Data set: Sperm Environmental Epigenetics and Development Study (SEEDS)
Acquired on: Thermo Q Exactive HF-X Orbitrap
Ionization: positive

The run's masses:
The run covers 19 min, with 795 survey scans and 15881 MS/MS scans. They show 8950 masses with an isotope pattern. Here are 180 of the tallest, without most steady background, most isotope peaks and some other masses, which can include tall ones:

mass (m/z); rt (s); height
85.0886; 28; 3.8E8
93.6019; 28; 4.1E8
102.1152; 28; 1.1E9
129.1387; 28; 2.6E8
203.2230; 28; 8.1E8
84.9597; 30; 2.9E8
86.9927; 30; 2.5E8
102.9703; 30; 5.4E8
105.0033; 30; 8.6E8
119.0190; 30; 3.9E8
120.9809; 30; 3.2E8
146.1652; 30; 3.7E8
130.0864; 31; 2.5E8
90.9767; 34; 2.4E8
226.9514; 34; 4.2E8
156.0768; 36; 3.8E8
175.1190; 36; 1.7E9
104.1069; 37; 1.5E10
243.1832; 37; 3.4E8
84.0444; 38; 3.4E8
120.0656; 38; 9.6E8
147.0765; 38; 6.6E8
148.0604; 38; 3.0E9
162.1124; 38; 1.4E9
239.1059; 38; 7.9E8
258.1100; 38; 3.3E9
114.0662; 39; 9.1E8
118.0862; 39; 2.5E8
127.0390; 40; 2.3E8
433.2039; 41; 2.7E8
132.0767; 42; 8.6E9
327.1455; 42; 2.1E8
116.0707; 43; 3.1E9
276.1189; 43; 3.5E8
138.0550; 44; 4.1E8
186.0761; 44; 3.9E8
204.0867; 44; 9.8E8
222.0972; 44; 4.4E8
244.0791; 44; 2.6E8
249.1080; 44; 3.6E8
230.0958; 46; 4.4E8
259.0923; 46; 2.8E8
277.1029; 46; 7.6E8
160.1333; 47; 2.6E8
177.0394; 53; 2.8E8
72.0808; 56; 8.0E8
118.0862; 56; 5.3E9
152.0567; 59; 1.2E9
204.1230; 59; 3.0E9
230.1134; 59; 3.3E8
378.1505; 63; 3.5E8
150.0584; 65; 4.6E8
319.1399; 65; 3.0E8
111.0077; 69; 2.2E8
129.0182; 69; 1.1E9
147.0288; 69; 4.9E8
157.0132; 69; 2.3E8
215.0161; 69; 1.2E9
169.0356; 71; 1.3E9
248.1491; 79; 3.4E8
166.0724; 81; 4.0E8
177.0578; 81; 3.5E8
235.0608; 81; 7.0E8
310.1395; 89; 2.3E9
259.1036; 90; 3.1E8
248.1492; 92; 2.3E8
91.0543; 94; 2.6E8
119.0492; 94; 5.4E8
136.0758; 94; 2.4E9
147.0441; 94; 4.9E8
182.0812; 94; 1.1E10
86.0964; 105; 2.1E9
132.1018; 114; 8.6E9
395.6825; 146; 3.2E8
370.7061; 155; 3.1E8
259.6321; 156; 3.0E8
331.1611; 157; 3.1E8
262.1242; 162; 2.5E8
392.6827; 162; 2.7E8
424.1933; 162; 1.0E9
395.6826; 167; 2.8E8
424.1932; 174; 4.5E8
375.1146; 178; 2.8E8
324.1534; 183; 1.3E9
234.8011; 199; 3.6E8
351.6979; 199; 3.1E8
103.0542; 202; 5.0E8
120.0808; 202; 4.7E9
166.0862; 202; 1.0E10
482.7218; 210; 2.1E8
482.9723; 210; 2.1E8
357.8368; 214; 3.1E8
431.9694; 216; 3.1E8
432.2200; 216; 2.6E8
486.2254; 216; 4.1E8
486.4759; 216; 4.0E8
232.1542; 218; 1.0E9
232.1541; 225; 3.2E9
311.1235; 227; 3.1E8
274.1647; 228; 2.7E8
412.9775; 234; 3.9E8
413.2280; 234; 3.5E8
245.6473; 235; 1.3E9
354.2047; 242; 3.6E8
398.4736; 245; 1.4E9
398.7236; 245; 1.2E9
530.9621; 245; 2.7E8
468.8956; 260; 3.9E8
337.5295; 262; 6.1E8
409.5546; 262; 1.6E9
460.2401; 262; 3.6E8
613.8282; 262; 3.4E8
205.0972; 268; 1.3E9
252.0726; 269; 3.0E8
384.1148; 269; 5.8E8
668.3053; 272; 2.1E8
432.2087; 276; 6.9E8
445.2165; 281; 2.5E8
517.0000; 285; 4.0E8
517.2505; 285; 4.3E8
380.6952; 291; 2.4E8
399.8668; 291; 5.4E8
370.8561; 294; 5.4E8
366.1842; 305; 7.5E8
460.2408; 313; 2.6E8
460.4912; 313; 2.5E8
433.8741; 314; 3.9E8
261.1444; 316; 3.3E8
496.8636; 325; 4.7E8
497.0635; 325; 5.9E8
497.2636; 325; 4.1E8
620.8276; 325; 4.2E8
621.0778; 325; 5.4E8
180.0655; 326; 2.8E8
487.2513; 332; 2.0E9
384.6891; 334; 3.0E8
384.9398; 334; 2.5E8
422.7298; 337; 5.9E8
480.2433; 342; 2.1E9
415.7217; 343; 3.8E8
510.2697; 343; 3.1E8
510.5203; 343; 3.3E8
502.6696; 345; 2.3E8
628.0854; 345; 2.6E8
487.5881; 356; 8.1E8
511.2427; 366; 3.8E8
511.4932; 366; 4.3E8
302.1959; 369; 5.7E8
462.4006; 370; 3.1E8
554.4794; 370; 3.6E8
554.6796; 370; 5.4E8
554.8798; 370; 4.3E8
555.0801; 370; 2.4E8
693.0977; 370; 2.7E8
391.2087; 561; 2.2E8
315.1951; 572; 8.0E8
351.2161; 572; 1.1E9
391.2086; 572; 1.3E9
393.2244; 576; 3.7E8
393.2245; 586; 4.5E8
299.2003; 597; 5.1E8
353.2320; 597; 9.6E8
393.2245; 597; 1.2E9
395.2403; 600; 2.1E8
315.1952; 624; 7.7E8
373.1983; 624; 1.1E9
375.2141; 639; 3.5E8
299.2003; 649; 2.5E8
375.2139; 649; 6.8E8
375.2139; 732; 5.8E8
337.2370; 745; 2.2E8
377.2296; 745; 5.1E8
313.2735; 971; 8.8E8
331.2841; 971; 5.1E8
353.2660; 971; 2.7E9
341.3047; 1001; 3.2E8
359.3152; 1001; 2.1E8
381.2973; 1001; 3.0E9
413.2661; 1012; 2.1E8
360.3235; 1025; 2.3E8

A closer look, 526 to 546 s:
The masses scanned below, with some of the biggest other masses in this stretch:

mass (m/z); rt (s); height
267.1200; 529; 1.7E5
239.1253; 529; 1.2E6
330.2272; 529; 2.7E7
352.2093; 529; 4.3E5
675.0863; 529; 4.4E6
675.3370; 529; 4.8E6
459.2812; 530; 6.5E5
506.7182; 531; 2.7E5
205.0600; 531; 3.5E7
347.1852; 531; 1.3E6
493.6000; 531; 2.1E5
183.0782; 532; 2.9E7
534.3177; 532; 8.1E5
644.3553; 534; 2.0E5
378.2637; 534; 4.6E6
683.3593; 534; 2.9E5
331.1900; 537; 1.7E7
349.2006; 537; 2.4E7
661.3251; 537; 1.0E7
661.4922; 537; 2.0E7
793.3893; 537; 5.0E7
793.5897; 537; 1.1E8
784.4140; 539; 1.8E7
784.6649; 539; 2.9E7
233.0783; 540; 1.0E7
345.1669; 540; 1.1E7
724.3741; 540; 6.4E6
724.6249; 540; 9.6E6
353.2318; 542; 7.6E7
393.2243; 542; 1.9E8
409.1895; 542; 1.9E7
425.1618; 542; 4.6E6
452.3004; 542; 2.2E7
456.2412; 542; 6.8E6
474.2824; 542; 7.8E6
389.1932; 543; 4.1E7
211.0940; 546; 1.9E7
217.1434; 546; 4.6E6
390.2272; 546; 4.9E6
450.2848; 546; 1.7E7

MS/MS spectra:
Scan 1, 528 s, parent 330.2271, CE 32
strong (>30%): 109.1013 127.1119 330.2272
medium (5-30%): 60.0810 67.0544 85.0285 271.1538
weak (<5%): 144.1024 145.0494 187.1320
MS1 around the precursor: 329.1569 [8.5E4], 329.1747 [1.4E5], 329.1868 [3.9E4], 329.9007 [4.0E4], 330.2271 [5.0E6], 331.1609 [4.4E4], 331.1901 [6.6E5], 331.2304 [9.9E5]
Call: Ion formula C17H32NO5+; adduct and structure open. (p = 1.00).
Peak formulas, by exact mass: 60.0810 = C3H10N+; 67.0544 = C5H7+; 85.0285 = C4H5O2+; 109.1013 = C8H13+; 127.1119 = C8H15O+; 144.1024 = C7H14NO2+; 145.0494 = C6H9O4+; 271.1538 = C14H23O5+ (C3H9N lost); 330.2272 = C17H32NO5+ precursor

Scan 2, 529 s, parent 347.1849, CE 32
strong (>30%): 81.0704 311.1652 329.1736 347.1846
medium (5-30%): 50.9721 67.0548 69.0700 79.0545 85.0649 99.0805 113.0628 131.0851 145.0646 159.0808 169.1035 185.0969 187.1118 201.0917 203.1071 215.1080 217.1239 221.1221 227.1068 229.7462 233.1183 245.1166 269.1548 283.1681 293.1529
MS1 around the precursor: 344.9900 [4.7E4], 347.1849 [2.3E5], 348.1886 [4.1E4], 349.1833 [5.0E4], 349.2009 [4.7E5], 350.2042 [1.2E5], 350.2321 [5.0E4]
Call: Ion formula C20H27O5+; adduct and structure open. (p = 0.99).
Peak formulas, by exact mass: 67.0548 = C5H7+; 69.0700 = C5H9+; 79.0545 = C6H7+; 81.0704 = C6H9+; 85.0649 = C5H9O+; 99.0805 = C6H11O+; 131.0851 = C10H11+; 145.0646 = C10H9O+; 159.0808 = C11H11O+; 185.0969 = C13H13O+; 187.1118 = C13H15O+; 201.0917 = C13H13O2+; 203.1071 = C13H15O2+; 227.1068 = C15H15O2+; 233.1183 = C14H17O3+; 245.1166 = C15H17O3+; 269.1548 = C18H21O2+ (C2H6O3 lost); 293.1529 = C20H21O2+ (3 H2O lost); 311.1652 = C20H23O3+ (2 H2O lost); 347.1846 = C20H27O5+ precursor

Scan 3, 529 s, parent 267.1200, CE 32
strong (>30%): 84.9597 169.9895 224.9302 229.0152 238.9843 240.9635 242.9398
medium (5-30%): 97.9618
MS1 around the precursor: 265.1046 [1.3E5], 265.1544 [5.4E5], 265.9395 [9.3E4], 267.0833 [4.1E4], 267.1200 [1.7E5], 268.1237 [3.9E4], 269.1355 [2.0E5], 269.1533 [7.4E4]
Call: Ion formula C12H20NaO5+; adduct and structure open. Another ion of the same compound would help confirm this.

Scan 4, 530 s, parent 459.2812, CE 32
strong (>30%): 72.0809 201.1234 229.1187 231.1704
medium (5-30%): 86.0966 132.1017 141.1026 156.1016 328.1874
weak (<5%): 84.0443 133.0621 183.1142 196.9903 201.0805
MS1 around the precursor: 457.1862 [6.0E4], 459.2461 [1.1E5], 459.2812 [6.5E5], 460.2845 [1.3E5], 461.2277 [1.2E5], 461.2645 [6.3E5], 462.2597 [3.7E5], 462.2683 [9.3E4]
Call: Likely formula C21H38N4O7 ([M+H]+, ion C21H39N4O7+). (p = 0.91).
Peak formulas, by exact mass: 72.0809 = C4H10N+; 86.0966 = C5H12N+; 132.1017 = C6H14NO2+; 141.1026 = C7H13N2O+; 156.1016 = C8H14NO2+; 201.1234 = C9H17N2O3+; 229.1187 = C10H17N2O4+; 231.1704 = C11H23N2O3+; 328.1874 = C15H26N3O5+

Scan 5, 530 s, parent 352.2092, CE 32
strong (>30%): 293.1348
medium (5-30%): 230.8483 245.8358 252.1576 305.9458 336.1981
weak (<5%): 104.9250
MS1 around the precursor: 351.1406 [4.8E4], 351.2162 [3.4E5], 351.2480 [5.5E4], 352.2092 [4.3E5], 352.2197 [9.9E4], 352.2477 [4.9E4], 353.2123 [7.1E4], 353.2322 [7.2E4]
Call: Best ion formula, uncertain: C17H31NNaO5+.

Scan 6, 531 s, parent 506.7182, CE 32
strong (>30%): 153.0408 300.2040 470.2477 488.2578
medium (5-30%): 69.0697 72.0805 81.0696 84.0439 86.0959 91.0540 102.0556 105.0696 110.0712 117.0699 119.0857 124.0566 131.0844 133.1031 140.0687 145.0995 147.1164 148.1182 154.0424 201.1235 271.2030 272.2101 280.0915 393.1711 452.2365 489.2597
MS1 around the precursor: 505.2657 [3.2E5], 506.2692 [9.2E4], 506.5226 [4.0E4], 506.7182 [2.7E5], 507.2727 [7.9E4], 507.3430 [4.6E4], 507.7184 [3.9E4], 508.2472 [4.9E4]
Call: Small ions: 147.1164 C11H15+, 119.0857 C9H11+, 117.0699 C9H9+, 110.0712 C5H8N3+, 105.0696 C8H9+, 91.0540 C7H7+, 84.0439 C4H6NO+, 81.0696 C6H9+, 72.0805 C4H10N+, 69.0697 C5H9+. Often a marker: 84.0439 (glutamate or glutamine fragment); isomers are possible. No confident formula. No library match.

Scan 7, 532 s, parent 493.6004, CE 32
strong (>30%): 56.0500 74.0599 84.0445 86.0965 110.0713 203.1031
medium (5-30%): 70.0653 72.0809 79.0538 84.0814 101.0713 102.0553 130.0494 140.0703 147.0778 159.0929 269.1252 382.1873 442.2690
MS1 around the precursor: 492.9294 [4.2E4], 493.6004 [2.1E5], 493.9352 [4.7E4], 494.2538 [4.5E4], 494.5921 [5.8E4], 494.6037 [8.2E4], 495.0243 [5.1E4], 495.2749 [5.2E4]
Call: Small ions: 130.0494 C5H8NO3+, 110.0713 C5H8N3+, 102.0553 C4H8NO2+, 101.0713 C4H9N2O+, 86.0965 C5H12N+, 84.0814 C5H10N+, 84.0445 C4H6NO+, 79.0538 C6H7+, 74.0599 C3H8NO+, 72.0809 C4H10N+, 70.0653 C4H8N+, 56.0500 C3H6N+. Often a marker: 110.0713 (histidine immonium), 86.0965 (leucine or isoleucine immonium), 84.0814 (lysine or pipecolate immonium); isomers are possible. No confident formula. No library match.

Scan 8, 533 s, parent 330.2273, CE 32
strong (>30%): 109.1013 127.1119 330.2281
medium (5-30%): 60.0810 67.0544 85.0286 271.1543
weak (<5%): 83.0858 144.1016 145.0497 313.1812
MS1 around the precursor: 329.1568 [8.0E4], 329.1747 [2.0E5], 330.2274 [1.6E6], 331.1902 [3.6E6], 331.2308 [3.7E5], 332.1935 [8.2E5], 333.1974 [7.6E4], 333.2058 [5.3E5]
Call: Likely formula C17H31NO5 ([M+H]+, ion C17H32NO5+). (p = 0.90).
Peak formulas, by exact mass: 60.0810 = C3H10N+; 67.0544 = C5H7+; 85.0286 = C4H5O2+; 109.1013 = C8H13+; 127.1119 = C8H15O+; 144.1016 = C7H14NO2+; 271.1543 = C14H23O5+ (C3H9N lost); 330.2281 = C17H32NO5+ precursor

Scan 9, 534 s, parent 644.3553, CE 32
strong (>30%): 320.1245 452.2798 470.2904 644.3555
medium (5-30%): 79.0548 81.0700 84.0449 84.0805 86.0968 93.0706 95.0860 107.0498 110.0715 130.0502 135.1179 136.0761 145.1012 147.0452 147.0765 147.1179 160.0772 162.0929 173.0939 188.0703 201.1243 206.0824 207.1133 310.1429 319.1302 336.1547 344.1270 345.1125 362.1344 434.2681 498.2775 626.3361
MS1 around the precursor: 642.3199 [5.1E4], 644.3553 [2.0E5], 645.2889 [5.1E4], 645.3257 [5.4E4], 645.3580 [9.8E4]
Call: Small ions: 147.0765 C5H11N2O3+, 145.1012 C11H13+, 136.0761 C8H10NO+, 130.0502 C5H8NO3+, 110.0715 C5H8N3+, 107.0498 C7H7O+, 95.0860 C7H11+, 86.0968 C5H12N+, 84.0805 C5H10N+, 84.0449 C4H6NO+, 81.0700 C6H9+, 79.0548 C6H7+. Often a marker: 136.0761 (tyrosine immonium), 110.0715 (histidine immonium), 86.0968 (leucine or isoleucine immonium); isomers are possible. No confident formula. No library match.

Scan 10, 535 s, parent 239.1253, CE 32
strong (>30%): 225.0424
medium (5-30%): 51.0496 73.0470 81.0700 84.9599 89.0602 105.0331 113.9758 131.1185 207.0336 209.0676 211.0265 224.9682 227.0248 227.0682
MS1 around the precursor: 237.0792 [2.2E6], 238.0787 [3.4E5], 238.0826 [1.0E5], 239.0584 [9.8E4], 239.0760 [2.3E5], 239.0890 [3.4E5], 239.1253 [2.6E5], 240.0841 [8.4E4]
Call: Reads as siloxane background ion. (p = 0.95) The spectrum may be mixed.

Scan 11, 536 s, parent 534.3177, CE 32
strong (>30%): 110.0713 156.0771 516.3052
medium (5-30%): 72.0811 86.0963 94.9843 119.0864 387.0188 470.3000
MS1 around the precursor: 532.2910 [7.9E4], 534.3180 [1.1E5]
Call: Formula candidates: C28H44N3O7+, score 0.85. Top candidate: [M+H]+ of C28H43N3O7. Under C28H44N3O7+: fragment formulas: 516.3052 C28H42N3O6+, 470.3000 C27H40N3O4+, 156.0771 C6H10N3O2+, 119.0864 C9H11+, 110.0713 C5H8N3+, 86.0963 C5H12N+, 72.0811 C4H10N+. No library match.

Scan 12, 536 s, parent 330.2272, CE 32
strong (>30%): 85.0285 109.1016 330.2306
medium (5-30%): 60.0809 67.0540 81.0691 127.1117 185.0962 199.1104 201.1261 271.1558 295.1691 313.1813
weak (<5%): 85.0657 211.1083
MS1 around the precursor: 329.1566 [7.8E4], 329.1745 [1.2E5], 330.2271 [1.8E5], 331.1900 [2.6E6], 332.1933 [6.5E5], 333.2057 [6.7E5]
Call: Level 3: CAR 10:1;O | C17H31NO5 | [M+H]+. Only the carbons, unsaturation and extra oxygens of the chain are known.
Peak formulas, by exact mass: 60.0809 = C3H10N+; 67.0540 = C5H7+; 81.0691 = C6H9+; 85.0285 = C4H5O2+; 85.0657 = C5H9O+; 109.1016 = C8H13+; 127.1117 = C8H15O+; 330.2306 = C17H32NO5+ precursor

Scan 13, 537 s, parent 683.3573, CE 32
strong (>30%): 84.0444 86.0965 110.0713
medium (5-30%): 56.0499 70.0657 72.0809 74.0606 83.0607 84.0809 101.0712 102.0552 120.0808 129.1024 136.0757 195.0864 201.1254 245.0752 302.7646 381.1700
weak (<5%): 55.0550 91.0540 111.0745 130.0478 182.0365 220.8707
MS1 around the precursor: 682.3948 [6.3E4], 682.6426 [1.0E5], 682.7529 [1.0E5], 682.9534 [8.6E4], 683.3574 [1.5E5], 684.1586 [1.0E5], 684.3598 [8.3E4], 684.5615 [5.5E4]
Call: Small ions: 136.0757 C8H10NO+, 129.1024 C6H13N2O+, 120.0808 C8H10N+, 110.0713 C5H8N3+, 102.0552 C4H8NO2+, 101.0712 C4H9N2O+, 86.0965 C5H12N+, 84.0809 C5H10N+, 84.0444 C4H6NO+, 83.0607 C4H7N2+, 74.0606 C3H8NO+, 72.0809 C4H10N+, 70.0657 C4H8N+, 56.0499 C3H6N+. Often a marker: 136.0757 (tyrosine immonium), 120.0808 (phenylalanine immonium), 110.0713 (histidine immonium); isomers are possible. No confident formula. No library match. The spectrum may be mixed.

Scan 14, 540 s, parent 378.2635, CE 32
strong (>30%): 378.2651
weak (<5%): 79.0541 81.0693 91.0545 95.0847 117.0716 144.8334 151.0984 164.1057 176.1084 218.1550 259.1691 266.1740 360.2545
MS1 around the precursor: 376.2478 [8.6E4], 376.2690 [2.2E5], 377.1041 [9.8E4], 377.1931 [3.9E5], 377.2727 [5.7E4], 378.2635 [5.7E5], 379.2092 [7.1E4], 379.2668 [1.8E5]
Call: Best ion formula, uncertain: C22H36NO4+. (p = 0.87).
Peak formulas, by exact mass: 79.0541 = C6H7+; 81.0693 = C6H9+; 91.0545 = C7H7+; 95.0847 = C7H11+; 151.0984 = C9H13NO+•; 218.1550 = C14H20NO+; 259.1691 = C17H23O2+; 360.2545 = C22H34NO3+ (H2O lost); 378.2651 = C22H36NO4+ precursor

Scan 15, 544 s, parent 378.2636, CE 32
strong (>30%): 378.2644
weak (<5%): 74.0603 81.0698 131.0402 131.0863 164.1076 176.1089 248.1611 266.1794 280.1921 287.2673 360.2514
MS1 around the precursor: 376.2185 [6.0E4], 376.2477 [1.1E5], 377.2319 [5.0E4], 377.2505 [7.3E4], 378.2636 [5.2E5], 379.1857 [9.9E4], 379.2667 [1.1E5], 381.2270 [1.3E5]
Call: Best ion formula, uncertain: C22H36NO4+.

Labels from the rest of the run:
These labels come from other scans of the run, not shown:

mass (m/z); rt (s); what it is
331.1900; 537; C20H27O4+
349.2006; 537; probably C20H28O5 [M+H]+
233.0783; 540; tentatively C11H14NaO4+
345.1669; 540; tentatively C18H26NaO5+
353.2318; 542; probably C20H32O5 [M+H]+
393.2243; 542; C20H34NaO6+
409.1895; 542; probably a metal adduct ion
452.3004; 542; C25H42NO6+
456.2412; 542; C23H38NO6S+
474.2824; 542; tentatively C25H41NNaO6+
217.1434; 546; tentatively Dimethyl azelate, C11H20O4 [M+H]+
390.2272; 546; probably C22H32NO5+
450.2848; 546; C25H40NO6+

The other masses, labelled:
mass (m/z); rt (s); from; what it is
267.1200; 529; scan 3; probably C12H20NaO5+
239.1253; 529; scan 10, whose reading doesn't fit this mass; unlabelled
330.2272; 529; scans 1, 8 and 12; CAR 10:1;O, C17H31NO5 [M+H]+
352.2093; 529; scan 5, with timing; probably [M+Na]+ of the molecule that gives 330.2272 (CAR 10:1;O)
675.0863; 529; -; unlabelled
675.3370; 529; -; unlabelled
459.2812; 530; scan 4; probably C21H38N4O7 [M+H]+
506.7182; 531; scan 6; unlabelled
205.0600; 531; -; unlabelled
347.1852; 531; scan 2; C20H27O5+
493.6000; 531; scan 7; unlabelled
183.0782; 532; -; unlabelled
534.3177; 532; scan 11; unlabelled
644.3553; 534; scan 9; unlabelled
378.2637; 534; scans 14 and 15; tentatively C22H36NO4+
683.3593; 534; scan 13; unlabelled
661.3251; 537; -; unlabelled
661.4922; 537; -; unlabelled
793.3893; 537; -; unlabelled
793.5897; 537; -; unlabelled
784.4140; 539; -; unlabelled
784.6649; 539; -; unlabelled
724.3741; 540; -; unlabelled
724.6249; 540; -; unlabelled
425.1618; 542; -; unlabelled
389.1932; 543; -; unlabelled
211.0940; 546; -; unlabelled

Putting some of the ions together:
- At 529 s, 2 masses probably come from one molecule, CAR 10:1;O (C17H31NO5): 330.2272 [M+H]+ and 352.2093 [M+Na]+.